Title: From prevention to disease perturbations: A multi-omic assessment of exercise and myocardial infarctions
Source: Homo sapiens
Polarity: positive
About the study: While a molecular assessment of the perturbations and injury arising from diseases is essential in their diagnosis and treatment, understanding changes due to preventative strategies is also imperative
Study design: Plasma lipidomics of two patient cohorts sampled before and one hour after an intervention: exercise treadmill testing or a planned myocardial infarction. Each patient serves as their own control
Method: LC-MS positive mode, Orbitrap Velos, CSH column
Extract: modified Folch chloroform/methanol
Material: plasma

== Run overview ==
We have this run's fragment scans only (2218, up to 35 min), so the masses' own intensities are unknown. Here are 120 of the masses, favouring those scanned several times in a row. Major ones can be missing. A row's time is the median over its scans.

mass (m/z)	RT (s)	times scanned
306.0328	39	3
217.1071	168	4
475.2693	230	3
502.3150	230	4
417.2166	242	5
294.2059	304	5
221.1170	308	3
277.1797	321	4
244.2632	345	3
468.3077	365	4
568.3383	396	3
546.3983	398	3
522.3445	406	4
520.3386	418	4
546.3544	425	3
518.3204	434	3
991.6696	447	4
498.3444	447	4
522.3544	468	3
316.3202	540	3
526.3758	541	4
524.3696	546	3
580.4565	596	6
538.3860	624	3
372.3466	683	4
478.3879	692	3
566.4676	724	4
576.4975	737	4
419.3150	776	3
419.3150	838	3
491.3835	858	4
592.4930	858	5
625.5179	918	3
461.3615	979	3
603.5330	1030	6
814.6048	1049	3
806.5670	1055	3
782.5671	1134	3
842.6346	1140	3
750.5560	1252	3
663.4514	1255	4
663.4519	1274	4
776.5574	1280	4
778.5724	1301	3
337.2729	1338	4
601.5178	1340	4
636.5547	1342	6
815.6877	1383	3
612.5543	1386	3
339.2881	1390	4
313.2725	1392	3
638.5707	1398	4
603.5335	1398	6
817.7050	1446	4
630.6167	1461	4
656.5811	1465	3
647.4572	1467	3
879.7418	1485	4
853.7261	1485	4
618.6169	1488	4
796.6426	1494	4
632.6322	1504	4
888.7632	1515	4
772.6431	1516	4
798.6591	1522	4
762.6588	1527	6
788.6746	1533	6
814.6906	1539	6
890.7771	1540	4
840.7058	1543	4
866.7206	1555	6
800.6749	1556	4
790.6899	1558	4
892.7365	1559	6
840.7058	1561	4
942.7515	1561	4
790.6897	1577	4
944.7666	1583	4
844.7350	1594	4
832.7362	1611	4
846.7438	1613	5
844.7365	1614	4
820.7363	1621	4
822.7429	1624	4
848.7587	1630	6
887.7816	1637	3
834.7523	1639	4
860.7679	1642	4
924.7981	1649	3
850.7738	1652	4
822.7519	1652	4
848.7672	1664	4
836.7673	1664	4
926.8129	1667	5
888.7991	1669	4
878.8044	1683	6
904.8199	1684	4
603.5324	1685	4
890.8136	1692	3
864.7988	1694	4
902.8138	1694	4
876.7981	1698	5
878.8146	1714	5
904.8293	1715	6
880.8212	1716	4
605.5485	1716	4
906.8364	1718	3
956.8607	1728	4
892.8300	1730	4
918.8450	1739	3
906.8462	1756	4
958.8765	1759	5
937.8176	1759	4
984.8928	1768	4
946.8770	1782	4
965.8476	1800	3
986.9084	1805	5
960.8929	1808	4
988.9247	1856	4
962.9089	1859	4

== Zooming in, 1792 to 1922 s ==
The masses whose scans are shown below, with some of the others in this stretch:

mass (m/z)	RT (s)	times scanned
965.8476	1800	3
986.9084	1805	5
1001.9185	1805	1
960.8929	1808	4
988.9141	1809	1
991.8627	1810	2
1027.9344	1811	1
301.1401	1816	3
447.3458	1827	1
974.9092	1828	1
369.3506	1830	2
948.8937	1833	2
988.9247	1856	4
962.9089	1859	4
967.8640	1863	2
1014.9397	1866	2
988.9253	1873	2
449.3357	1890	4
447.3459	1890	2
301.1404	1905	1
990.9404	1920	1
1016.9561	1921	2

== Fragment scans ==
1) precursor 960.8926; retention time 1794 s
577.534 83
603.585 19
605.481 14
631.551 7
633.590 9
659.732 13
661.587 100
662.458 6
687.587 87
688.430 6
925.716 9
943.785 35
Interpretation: Tentative composition C61H118NO6+. Much of the strong signal is not assigned to this ion.

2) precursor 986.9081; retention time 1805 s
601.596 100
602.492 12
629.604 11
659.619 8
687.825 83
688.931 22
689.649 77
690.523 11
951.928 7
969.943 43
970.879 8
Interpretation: Assigned product ions: 970.879 C62H116NO6+, 659.619 C40H83O6+. The ion is C63H120NO6+.

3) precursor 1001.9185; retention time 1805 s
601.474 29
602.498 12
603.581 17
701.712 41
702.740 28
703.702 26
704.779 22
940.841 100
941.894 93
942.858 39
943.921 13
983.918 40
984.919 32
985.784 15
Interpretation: Tentative composition C63H121N2O6+. Another ion of the same compound would help confirm this.

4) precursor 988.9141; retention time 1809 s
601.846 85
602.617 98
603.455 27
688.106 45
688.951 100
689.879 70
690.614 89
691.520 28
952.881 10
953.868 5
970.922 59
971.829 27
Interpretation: Tentative composition C63H120NO6+. What was isolated is the M+2 isotope of that ion.

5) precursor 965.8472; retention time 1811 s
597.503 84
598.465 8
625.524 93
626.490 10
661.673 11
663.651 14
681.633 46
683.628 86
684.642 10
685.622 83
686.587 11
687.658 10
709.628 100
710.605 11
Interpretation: The ion is C61H114NaO6+. This scan alone may not settle the call.

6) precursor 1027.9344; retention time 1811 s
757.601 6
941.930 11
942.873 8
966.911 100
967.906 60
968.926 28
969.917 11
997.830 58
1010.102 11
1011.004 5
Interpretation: Tentative composition C65H123N2O6+. Another ion of the same compound would help confirm this. (p = 0.79)

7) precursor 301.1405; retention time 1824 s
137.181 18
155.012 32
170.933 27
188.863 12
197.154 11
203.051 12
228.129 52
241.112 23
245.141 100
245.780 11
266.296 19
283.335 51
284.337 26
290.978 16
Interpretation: Tentative composition C16H22NaO4+. This scan alone may not settle the call.

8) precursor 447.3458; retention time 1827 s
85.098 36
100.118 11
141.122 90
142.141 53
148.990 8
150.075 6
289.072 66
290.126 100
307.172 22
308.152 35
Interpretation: Tentative composition C28H47O4+. This scan alone may not settle the call. Much of the strong signal is not assigned to this ion.

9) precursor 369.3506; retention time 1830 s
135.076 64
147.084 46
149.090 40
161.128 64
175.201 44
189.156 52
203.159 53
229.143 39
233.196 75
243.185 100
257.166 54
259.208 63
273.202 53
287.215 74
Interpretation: The ion is C27H45+. This scan alone may not settle the call. Much of the strong signal is not assigned to this ion.

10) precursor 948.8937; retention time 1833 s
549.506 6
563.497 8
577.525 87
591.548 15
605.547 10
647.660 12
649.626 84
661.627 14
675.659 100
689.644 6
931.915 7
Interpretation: The ion is C60H118NO6+.

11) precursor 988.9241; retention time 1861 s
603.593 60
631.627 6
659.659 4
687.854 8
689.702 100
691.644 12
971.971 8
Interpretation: Tentative composition C63H122NO6+. (p = 0.85)

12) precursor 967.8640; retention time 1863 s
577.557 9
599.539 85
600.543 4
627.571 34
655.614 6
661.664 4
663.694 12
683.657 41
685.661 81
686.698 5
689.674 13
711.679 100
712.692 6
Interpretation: The ion is C61H116NaO6+. This scan alone may not settle the call.

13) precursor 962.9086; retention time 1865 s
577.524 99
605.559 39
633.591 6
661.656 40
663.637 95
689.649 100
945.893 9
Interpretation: The ion is C61H120NO6+. This scan alone may not settle the call.

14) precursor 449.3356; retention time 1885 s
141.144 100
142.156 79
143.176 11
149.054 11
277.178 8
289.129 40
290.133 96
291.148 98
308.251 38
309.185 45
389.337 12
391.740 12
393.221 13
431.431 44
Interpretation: Tentative composition C26H45N2O4+. This scan alone may not settle the call. Much of the strong signal is not assigned to this ion.

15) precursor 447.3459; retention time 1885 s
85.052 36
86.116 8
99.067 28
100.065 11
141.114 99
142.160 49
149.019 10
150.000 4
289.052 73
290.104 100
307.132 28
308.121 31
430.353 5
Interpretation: Tentative composition C28H47O4+. This scan alone may not settle the call. Much of the strong signal is not assigned to this ion.

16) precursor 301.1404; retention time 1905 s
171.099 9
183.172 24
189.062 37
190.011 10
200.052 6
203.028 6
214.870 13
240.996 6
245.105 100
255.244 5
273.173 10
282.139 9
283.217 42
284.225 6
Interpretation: Tentative composition C16H22NaO4+. This scan alone may not settle the call.

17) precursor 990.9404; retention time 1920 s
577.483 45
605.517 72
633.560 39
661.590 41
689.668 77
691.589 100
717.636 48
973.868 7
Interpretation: Tentative composition C63H124NO6+. Much of the strong signal is not assigned to this ion.

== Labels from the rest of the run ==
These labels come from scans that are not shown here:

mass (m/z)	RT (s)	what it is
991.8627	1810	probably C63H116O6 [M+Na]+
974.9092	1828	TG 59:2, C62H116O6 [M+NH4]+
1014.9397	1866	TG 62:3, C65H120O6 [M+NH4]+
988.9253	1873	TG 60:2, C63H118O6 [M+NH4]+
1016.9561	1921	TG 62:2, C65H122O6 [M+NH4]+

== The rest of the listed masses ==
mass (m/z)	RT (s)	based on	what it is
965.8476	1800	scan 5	probably C61H114NaO6+
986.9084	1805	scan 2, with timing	probably [M+NH4]+ of the molecule that gives 991.8627 (C63H116O6)
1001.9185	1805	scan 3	tentatively C63H121N2O6+
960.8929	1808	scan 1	tentatively C61H118NO6+ (the spectrum may be mixed)
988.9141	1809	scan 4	perhaps an isotope peak of C63H120NO6+
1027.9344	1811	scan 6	tentatively C65H123N2O6+
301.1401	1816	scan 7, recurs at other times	tentatively C16H22NaO4+ (perhaps background, or a peak's tail)
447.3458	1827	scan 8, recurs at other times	tentatively C28H47O4+ (the spectrum may be mixed) (perhaps background, or a peak's tail)
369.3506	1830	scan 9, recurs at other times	probably C27H45+ (the spectrum may be mixed) (perhaps background, or a peak's tail)
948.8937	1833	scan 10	probably C60H118NO6+
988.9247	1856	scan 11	tentatively C63H122NO6+
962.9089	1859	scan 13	probably C61H120NO6+
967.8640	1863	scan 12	probably C61H116NaO6+
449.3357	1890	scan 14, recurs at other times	tentatively C26H45N2O4+ (the spectrum may be mixed) (perhaps background, or a peak's tail)
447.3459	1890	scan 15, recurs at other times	tentatively C28H47O4+ (the spectrum may be mixed) (perhaps background, or a peak's tail)
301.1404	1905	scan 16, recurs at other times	tentatively C16H22NaO4+ (perhaps background, or a peak's tail)
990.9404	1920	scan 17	tentatively C63H124NO6+ (the spectrum may be mixed)

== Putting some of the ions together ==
- At 1810 s, 2 masses probably come from one molecule, C63H116O6: 991.8627 [M+Na]+ and 986.9084 [M+NH4]+.